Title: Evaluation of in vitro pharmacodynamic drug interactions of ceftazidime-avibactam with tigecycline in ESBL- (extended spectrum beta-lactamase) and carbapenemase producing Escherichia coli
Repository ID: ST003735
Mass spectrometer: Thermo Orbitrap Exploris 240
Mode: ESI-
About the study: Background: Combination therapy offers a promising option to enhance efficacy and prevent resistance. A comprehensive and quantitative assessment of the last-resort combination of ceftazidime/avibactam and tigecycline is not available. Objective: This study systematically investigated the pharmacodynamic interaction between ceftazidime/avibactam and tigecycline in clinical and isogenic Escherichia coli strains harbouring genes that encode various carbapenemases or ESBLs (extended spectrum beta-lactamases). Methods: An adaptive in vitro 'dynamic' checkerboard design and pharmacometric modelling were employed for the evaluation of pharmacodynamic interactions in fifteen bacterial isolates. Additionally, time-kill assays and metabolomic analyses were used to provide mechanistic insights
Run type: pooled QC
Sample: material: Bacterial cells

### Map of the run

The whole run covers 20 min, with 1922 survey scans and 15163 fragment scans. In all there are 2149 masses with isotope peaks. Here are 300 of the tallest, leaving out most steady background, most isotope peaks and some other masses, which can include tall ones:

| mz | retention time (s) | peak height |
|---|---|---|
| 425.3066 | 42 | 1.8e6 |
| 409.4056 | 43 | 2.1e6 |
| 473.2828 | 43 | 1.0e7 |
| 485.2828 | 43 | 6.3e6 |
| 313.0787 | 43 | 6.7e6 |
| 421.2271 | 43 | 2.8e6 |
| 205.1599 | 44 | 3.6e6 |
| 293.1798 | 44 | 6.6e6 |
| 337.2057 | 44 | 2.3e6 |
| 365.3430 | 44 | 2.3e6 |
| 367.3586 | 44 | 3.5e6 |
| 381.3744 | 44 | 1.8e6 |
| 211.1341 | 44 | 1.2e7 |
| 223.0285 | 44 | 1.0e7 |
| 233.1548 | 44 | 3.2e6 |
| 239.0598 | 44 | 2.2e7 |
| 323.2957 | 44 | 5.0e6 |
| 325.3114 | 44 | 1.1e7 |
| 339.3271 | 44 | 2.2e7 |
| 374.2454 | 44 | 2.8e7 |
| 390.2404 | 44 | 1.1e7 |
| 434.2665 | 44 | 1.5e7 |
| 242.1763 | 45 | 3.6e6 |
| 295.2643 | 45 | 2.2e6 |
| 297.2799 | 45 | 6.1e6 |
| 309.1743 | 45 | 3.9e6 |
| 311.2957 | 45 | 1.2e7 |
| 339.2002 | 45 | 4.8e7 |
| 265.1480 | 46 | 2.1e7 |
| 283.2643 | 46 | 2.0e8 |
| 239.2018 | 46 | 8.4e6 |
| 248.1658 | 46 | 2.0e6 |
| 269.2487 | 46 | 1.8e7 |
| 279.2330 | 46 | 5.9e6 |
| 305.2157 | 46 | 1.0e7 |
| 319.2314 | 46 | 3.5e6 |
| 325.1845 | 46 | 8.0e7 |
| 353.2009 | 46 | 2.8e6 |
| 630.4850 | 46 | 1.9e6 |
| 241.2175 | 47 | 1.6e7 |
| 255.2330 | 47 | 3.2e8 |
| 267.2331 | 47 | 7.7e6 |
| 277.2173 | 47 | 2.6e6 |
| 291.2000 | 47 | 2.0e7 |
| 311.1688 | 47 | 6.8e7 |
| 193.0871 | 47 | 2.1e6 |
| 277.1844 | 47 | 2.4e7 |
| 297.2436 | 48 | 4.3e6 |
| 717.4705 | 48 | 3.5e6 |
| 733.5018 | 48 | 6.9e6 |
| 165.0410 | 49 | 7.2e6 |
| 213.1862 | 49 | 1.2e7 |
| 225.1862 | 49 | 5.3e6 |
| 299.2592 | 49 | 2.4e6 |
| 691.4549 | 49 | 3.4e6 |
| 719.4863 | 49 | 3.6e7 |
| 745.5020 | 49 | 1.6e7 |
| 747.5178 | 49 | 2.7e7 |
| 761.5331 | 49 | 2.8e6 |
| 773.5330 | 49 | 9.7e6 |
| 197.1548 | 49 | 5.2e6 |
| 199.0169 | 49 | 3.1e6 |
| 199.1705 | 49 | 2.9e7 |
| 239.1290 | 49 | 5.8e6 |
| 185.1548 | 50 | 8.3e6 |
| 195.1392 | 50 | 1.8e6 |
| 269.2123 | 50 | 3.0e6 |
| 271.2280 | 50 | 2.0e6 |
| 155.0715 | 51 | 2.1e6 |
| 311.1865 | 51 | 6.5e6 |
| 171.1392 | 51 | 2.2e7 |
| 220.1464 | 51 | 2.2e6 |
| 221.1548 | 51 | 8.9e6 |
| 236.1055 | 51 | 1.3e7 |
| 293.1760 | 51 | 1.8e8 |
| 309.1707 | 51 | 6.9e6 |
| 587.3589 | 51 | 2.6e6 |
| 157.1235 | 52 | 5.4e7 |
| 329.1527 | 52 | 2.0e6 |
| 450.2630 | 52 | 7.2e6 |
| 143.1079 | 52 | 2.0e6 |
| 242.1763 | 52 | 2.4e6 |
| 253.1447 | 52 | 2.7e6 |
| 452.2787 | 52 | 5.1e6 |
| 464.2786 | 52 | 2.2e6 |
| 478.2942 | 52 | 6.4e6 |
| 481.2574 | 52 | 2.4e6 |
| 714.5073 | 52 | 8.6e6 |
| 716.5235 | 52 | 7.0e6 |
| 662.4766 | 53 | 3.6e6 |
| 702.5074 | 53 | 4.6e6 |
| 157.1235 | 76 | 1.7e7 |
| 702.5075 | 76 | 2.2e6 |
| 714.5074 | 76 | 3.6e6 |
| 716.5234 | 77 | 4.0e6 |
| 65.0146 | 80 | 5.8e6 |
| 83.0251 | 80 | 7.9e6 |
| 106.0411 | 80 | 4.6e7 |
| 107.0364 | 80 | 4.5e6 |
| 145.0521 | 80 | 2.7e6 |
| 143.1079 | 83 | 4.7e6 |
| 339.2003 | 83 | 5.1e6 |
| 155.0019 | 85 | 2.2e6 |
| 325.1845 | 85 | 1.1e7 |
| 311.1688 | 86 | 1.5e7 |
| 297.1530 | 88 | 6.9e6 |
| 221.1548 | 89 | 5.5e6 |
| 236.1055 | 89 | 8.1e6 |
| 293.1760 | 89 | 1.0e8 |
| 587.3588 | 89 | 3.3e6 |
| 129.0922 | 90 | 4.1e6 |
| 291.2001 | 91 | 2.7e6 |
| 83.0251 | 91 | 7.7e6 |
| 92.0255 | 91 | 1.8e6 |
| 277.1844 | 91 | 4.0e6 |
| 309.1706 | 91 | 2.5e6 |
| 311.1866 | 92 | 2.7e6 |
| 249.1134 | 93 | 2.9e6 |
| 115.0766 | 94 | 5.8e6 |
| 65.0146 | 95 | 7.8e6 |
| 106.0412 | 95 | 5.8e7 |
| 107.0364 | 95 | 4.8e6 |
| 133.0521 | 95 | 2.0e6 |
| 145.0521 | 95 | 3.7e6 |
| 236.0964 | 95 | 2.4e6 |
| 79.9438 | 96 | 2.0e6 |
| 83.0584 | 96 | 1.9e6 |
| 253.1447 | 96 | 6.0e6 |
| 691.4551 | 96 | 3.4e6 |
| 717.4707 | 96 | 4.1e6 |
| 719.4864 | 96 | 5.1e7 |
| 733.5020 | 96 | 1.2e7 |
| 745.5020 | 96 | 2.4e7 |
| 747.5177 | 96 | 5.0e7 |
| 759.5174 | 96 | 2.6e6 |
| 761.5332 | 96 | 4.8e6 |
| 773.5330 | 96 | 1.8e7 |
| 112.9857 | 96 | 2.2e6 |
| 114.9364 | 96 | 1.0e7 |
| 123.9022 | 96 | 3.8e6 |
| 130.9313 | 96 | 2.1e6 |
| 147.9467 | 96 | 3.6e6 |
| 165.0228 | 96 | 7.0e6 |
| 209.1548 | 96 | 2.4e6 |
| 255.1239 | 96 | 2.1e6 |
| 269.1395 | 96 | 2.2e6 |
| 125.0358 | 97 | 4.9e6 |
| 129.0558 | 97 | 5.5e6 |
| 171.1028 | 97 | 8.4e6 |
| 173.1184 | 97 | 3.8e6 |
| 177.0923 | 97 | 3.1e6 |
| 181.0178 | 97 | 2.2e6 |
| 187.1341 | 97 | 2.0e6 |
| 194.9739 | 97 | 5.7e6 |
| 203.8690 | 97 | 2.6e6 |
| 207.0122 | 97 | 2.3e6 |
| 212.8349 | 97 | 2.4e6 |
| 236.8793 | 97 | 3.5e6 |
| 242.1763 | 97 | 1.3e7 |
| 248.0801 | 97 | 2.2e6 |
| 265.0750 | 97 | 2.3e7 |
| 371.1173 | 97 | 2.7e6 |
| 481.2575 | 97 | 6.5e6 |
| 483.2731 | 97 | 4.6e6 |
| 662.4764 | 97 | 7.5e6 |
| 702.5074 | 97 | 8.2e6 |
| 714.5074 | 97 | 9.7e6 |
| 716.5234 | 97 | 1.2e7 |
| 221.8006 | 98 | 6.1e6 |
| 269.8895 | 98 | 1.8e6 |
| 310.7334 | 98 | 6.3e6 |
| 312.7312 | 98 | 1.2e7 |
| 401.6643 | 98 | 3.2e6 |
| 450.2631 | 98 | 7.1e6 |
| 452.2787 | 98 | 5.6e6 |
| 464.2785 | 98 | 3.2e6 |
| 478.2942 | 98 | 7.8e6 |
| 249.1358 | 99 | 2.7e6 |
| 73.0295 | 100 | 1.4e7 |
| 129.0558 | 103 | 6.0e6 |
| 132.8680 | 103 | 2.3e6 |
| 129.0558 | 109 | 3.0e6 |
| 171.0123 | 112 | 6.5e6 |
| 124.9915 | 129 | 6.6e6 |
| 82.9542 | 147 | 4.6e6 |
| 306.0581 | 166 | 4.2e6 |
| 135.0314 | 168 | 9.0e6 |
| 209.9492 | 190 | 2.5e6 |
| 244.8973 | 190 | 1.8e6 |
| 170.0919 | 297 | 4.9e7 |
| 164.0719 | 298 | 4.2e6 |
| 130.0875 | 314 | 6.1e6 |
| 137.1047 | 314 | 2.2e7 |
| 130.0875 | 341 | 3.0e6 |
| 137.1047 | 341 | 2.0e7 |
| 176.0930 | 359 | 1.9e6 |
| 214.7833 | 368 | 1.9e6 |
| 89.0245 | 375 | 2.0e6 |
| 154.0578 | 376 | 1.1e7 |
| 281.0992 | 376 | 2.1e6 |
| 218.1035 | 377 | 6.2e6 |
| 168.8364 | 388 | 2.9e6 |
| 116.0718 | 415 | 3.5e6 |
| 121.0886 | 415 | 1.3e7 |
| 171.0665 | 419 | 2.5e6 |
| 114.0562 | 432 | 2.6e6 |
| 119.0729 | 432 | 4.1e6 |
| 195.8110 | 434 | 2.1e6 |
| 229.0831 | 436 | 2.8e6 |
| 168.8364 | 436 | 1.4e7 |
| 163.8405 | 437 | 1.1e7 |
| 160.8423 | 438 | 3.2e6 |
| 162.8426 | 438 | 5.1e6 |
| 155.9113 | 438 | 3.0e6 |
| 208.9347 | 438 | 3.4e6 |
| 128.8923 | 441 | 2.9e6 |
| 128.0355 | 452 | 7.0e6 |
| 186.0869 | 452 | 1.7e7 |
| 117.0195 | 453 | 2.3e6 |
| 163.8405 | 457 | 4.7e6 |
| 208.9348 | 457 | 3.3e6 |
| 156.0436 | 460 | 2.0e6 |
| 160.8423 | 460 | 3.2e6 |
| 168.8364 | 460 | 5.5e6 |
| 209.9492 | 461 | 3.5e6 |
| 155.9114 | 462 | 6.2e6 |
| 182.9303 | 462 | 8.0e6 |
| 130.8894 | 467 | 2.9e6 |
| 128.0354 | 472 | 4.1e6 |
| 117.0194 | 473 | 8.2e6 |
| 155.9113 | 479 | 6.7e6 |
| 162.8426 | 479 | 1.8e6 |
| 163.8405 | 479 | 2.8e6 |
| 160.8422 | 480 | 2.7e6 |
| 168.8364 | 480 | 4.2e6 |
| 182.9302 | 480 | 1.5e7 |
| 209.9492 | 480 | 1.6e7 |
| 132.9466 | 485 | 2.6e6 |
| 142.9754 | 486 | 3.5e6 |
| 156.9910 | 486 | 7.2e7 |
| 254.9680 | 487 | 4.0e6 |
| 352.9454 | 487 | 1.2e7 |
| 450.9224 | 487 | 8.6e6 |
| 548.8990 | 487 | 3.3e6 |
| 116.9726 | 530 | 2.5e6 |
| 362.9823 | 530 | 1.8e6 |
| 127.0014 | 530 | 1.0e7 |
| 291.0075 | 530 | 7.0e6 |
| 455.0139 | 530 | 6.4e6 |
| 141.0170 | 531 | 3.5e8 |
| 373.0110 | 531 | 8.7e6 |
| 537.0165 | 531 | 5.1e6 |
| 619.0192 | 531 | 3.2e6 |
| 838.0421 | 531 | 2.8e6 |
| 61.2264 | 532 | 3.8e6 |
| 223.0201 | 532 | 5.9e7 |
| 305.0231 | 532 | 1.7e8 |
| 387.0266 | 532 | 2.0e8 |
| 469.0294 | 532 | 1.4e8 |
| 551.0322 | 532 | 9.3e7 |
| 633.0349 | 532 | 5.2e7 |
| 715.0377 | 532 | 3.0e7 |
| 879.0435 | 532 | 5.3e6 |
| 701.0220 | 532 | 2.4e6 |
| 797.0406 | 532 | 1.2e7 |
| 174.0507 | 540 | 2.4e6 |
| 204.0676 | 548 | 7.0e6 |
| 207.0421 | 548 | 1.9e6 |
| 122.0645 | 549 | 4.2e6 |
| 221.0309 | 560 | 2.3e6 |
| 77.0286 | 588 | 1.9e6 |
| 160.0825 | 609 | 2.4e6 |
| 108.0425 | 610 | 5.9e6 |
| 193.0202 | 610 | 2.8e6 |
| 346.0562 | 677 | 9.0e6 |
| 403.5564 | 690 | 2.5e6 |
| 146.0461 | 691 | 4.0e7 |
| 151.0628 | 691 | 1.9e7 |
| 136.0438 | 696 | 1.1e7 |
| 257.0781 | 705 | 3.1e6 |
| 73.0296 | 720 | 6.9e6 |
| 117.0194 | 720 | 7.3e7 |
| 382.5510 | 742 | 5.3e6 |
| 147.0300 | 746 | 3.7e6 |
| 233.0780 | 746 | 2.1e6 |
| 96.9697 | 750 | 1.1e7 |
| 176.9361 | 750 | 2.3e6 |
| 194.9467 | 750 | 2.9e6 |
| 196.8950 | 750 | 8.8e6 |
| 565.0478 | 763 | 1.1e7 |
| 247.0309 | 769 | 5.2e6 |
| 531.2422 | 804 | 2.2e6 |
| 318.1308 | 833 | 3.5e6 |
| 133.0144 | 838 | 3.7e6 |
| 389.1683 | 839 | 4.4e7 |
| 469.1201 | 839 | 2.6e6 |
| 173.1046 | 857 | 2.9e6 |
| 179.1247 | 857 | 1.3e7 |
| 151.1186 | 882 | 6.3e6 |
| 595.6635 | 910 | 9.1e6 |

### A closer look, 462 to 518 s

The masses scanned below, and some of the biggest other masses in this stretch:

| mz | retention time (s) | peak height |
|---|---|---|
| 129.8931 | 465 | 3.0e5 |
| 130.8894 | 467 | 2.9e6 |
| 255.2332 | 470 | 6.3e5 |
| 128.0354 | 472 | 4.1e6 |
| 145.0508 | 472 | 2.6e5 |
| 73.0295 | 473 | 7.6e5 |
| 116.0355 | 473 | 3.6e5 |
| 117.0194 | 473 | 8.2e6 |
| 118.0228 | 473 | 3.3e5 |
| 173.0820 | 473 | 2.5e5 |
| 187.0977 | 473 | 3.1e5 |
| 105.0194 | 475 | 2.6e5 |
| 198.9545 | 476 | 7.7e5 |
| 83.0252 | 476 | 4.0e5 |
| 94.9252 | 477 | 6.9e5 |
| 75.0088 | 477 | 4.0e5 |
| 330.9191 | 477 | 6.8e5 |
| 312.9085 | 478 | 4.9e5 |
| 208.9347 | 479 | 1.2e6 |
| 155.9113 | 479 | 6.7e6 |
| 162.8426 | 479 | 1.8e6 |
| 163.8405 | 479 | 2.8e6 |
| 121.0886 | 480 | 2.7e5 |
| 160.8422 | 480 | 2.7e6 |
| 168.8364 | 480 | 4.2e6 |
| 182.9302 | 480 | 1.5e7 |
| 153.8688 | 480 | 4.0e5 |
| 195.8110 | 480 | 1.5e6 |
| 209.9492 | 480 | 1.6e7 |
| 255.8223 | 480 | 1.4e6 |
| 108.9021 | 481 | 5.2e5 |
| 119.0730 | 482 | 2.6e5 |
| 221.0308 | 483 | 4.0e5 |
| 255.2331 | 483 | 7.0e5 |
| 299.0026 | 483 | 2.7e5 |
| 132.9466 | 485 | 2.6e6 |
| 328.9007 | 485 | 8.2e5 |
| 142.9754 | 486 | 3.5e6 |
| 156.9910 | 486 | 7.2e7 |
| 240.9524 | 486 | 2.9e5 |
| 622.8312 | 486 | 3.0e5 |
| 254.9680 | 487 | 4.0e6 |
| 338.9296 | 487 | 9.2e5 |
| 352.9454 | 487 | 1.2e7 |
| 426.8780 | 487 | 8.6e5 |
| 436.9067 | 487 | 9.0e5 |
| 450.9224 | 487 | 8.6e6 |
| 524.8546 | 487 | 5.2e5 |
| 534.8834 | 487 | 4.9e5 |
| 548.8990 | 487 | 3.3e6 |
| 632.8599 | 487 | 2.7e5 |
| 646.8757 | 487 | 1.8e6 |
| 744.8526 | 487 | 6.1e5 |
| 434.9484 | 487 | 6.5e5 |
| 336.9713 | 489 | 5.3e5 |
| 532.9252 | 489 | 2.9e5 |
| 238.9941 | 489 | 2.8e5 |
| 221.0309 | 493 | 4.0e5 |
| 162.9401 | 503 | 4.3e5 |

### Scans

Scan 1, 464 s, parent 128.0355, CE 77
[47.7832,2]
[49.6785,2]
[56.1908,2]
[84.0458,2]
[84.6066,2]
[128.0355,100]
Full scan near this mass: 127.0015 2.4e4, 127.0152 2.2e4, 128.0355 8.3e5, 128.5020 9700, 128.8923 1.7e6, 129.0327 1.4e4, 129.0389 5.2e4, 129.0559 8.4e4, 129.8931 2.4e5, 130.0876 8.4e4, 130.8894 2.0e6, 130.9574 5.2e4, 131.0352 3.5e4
Ion formula C5H6NO3-; adduct and structure open. This scan alone may not settle the call.

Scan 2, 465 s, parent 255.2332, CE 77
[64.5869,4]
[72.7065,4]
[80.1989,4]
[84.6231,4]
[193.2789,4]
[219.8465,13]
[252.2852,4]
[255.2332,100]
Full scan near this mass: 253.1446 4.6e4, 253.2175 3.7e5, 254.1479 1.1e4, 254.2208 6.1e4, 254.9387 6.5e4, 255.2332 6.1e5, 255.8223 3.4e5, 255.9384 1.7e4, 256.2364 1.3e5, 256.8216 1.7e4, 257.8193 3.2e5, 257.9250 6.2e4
Ion formula C16H31O2-; adduct and structure open. This scan alone may not settle the call.

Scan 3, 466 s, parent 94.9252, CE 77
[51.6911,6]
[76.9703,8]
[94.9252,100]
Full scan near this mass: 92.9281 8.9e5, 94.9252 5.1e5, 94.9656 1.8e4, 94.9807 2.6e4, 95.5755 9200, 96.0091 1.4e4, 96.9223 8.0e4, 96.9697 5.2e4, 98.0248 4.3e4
Reads as inorganic or metal-containing ion. This scan alone may not settle the call. Estimated probability 0.78.

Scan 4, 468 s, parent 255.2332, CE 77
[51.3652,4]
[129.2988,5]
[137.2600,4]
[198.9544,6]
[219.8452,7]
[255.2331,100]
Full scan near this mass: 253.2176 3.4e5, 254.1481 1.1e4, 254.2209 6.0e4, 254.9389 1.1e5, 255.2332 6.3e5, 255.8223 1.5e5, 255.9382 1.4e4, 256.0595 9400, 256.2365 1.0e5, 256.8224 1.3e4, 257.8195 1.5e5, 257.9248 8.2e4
Ion formula C16H31O2-; adduct and structure open. This scan alone may not settle the call.

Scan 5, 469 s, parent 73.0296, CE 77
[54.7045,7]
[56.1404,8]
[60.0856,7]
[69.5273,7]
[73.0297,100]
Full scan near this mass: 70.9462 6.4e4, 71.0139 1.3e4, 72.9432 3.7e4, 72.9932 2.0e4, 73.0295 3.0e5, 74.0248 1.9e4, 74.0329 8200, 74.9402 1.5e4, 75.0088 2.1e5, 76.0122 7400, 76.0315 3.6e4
Tentative composition C3H5O2-. This scan alone may not settle the call.

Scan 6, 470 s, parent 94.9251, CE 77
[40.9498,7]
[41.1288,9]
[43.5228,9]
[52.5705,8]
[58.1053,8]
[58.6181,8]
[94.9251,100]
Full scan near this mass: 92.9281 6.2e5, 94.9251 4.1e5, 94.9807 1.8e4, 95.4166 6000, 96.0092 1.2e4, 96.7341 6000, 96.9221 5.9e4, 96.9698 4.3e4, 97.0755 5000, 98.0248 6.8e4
Reads as inorganic or metal-containing ion. This scan alone may not settle the call. Estimated probability 0.78.

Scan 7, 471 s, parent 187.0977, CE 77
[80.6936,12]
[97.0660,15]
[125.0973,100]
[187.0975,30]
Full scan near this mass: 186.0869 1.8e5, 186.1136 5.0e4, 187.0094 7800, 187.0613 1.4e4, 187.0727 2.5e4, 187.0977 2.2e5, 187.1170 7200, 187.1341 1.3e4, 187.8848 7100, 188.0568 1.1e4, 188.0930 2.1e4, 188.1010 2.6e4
C9H16O4, seen as [M-H]-; assigned to Azelaic acid, O=C(O)CCCCCCCC(=O)O. Estimated probability 0.91. Class: Fatty Acyls.
Peak formulas, by exact mass: 97.0660 C6H9O- loss of C3H6O3; 125.0973 C8H13O- loss of CH2O3; 187.0975 C9H15O4- (precursor)
Possible structures for C9H16O4 [M-H]- (probability): Azelaic acid, O=C(O)CCCCCCCC(=O)O 0.91; something else 0.09

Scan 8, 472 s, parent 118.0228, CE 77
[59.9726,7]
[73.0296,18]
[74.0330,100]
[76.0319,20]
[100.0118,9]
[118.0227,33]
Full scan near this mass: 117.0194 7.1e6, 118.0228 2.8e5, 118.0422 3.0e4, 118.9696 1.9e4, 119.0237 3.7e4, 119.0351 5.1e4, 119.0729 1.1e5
Ion formula C4H5O4-; adduct and structure open. The selected precursor is its M+1 isotope peak.

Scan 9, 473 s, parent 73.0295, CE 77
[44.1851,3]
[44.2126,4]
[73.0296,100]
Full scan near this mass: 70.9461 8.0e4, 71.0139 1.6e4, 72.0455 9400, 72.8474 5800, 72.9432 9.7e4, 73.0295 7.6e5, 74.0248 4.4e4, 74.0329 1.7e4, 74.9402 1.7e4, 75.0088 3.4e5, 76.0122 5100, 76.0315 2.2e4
Tentative composition C3H5O2-. This scan alone may not settle the call.

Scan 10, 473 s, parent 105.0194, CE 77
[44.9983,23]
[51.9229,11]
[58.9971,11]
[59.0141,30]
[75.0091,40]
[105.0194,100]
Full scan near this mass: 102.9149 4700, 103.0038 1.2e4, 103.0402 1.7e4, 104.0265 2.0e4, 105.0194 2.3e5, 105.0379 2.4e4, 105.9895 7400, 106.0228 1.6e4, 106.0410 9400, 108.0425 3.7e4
Ion formula C3H5O4-; adduct and structure open. Estimated probability 1.00.
Peak formulas, by exact mass: 44.9983 CHO2- loss of C2H4O2; 59.0141 C2H3O2- loss of CH2O2; 75.0091 C2H3O3- loss of CH2O; 105.0194 C3H5O4- (precursor)

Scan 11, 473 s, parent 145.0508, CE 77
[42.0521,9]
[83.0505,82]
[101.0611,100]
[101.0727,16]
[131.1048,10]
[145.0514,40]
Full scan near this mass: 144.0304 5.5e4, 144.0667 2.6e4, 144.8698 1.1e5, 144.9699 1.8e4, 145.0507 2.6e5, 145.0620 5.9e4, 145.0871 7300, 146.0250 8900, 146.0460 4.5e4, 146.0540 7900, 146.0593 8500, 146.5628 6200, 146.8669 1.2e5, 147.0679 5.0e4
Ion formula C6H9O4-; adduct and structure open. Estimated probability 1.00.
Peak formulas, by exact mass: 83.0505 C5H7O- loss of CH2O3; 101.0611 C5H9O2- loss of CO2; 145.0514 C6H9O4- (precursor)

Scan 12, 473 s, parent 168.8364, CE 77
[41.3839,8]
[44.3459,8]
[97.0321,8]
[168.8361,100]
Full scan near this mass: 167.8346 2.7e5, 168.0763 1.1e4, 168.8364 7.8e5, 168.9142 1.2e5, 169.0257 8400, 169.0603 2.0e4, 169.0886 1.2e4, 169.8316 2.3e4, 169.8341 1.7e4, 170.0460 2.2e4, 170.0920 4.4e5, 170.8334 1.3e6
Reads as inorganic or metal-containing ion. This scan alone may not settle the call. Estimated probability 0.77.

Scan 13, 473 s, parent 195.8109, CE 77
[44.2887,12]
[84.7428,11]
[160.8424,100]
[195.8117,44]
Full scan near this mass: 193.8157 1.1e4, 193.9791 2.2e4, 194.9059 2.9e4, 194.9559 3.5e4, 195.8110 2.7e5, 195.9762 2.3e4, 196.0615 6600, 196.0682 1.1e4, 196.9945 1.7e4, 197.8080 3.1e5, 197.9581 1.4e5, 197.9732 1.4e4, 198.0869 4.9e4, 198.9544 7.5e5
Reads as inorganic or metal-containing ion. This scan alone may not settle the call. Estimated probability 0.78.

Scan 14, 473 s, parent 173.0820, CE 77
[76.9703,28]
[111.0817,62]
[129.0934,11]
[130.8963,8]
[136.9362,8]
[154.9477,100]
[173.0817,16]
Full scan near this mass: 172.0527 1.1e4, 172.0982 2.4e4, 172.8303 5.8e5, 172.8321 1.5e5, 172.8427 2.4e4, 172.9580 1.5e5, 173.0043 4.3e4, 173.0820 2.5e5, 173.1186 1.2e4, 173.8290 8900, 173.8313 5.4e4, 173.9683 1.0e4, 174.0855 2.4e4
Ion C8H13O4-, likely [M-H]- of C8H14O4; structure open. The spectrum may be mixed.

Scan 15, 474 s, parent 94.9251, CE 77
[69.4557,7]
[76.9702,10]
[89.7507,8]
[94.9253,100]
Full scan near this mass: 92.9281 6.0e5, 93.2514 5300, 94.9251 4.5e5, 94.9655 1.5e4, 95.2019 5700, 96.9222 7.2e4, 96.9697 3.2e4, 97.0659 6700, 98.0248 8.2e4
Reads as inorganic or metal-containing ion. This scan alone may not settle the call. Estimated probability 0.78.

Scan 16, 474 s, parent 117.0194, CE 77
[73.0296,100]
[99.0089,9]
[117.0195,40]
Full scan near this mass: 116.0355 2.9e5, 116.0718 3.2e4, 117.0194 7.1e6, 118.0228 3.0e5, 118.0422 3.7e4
[M-H]- of C4H6O4; best candidate, uncertain: Succinic acid, O=C(O)CCC(=O)O. Estimated probability 0.50.
Peak formulas, by exact mass: 73.0296 C3H5O2- loss of CO2; 99.0089 C4H3O3- loss of H2O; 117.0195 C4H5O4- (precursor)
Possible structures for C4H6O4 [M-H]- (probability): Succinic acid, O=C(O)CCC(=O)O 0.50; something else 0.50

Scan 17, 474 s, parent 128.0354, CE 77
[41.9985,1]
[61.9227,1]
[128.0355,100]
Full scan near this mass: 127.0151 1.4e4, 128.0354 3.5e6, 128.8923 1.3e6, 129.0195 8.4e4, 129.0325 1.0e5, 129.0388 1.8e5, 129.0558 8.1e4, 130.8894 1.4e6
Ion formula C5H6NO3-; adduct and structure open. Estimated probability 0.99.
Peak formulas, by exact mass: 41.9985 CNO- loss of C4H6O2; 128.0355 C5H6NO3- (precursor)

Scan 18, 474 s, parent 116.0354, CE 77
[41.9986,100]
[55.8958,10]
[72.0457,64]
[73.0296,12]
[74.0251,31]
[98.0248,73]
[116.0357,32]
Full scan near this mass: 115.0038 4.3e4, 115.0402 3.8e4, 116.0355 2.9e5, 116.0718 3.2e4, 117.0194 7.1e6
Ion formula C4H6NO3-; adduct and structure open. Estimated probability 1.00.
Peak formulas, by exact mass: 41.9986 CNO- loss of C3H6O2; 72.0457 C3H6NO- loss of CO2; 73.0296 C3H5O2- loss of HNCO; 74.0251 C2H4NO2- loss of C2H2O; 98.0248 C4H4NO2- loss of H2O; 116.0357 C4H6NO3- (precursor)

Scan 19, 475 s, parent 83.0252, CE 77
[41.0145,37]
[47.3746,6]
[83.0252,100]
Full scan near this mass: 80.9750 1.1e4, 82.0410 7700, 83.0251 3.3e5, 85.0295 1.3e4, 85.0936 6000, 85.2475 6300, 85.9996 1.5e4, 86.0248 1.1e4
Ion formula C3H3N2O-; adduct and structure open. This scan alone may not settle the call. Estimated probability 0.98.

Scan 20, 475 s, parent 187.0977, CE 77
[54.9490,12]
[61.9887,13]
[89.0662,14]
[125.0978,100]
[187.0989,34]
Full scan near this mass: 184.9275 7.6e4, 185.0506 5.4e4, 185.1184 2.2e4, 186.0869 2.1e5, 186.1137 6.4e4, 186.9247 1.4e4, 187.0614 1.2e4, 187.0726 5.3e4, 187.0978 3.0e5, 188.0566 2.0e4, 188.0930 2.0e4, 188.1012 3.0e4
Ion formula C9H15O4-; adduct and structure open. Estimated probability 1.00.
Peak formulas, by exact mass: 125.0978 C8H13O- loss of CH2O3; 187.0989 C9H15O4- (precursor)

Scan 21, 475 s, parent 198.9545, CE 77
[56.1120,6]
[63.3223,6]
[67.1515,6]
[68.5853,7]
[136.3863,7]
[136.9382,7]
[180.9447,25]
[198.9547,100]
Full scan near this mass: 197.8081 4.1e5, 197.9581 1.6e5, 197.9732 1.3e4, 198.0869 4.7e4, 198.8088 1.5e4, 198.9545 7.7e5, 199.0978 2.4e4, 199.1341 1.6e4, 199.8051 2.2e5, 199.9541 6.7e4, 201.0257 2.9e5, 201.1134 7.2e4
Reads as inorganic or metal-containing ion. Estimated probability 0.80.

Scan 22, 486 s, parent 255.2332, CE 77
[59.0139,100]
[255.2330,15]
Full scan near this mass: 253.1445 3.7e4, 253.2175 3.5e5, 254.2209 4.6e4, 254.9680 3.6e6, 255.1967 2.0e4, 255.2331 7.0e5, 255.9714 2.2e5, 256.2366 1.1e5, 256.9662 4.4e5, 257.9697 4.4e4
Ion C16H31O2-, likely [M-H]- of C16H32O2; structure open. Estimated probability 0.94. Class: Fatty Acyls.
Peak formulas, by exact mass: 59.0139 C2H3O2-; 255.2330 C16H31O2- (precursor)

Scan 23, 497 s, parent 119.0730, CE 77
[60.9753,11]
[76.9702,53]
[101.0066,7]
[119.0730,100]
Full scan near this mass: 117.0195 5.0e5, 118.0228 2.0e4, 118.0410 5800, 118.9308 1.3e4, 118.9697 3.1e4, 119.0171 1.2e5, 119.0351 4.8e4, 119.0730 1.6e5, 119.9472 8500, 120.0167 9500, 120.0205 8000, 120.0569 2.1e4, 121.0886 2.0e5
Reads as inorganic or metal-containing ion. Estimated probability 0.80. The spectrum may be mixed.

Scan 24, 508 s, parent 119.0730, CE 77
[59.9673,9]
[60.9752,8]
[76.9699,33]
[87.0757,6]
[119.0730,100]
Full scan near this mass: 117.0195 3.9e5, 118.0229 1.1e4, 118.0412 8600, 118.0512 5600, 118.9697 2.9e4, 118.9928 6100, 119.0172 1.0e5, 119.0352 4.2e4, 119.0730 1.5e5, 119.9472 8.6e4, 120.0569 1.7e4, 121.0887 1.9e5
Reads as inorganic or metal-containing ion. Estimated probability 0.80. The spectrum may be mixed.

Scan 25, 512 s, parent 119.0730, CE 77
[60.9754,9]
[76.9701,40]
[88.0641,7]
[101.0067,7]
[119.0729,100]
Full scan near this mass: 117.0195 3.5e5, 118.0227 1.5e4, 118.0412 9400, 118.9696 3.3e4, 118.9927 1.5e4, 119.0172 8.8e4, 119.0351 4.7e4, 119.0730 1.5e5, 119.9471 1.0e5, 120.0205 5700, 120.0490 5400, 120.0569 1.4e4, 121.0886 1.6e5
Reads as inorganic or metal-containing ion. Estimated probability 0.80. The spectrum may be mixed.

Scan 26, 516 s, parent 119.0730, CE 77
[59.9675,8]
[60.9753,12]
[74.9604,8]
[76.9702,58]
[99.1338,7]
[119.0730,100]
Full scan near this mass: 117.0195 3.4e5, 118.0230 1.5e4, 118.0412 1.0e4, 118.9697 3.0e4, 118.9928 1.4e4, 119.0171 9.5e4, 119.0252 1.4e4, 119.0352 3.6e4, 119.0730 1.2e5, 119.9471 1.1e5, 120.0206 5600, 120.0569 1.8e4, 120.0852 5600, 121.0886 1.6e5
Reads as inorganic or metal-containing ion. This scan alone may not settle the call. Estimated probability 0.78. The spectrum may be mixed.

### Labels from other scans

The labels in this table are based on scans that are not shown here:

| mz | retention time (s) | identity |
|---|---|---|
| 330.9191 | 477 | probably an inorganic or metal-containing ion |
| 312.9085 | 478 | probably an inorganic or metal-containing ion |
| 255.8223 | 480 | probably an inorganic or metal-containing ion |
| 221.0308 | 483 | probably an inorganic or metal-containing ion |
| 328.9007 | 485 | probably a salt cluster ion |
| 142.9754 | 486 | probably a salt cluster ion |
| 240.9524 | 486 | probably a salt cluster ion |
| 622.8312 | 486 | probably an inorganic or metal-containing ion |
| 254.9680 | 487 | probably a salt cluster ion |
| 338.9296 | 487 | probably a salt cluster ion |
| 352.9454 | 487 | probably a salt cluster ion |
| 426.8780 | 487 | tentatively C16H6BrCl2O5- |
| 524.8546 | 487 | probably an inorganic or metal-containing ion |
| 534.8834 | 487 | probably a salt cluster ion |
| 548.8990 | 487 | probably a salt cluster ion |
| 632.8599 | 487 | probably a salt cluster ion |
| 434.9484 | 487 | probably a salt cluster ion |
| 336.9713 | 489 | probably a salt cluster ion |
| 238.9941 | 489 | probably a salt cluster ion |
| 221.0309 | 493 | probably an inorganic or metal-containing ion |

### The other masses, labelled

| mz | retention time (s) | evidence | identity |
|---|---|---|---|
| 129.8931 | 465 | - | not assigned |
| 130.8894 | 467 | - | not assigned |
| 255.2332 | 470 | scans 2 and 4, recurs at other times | probably C16H31O2- (perhaps background, or a peak's tail) |
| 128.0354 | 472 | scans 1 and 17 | probably C5H6NO3- |
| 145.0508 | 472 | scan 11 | C6H9O4- |
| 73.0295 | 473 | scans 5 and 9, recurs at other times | tentatively C3H5O2- (perhaps background, or a peak's tail) |
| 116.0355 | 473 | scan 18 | C4H6NO3- |
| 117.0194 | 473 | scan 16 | tentatively Succinic acid, C4H6O4 [M-H]- |
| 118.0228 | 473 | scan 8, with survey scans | probably an isotope peak of 117.0194 |
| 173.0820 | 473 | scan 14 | probably C8H14O4 [M-H]- (the spectrum may be mixed) |
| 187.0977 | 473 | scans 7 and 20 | Azelaic acid, C9H16O4 [M-H]- |
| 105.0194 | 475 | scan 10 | C3H5O4- |
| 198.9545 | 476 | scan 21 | probably an inorganic or metal-containing ion |
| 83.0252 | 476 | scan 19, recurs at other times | probably C3H3N2O- (perhaps background, or a peak's tail) |
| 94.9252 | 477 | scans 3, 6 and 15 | probably an inorganic or metal-containing ion |
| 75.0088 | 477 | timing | probably an in-source fragment of the molecule that gives 105.0194 (C3H5O4-) |
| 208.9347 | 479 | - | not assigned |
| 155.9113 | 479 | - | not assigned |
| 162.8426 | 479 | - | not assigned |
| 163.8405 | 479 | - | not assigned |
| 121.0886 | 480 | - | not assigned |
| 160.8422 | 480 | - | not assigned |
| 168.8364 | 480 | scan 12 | probably an inorganic or metal-containing ion |
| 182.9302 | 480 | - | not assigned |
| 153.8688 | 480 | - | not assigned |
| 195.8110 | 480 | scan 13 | probably an inorganic or metal-containing ion |
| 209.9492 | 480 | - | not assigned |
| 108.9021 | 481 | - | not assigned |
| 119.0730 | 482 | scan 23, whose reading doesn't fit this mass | not assigned |
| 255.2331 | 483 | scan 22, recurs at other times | probably C16H32O2 [M-H]- (perhaps background, or a peak's tail) |
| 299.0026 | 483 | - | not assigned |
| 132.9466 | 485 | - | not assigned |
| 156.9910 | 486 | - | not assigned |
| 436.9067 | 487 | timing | probably [M+HCOO]- of the molecule that gives 426.8780 (tentatively C16H6BrClO5) |
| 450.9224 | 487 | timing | probably [M+CH3COO]- of the molecule that gives 426.8780 (tentatively C16H6BrClO5) |
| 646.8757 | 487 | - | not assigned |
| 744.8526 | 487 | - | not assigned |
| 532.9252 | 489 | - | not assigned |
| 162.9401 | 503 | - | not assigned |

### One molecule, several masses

- At 487 s, 3 masses probably come from one molecule, C16H6BrClO5: 426.8780 [M+Cl]-, 436.9067 [M+HCOO]- and 450.9224 [M+CH3COO]-.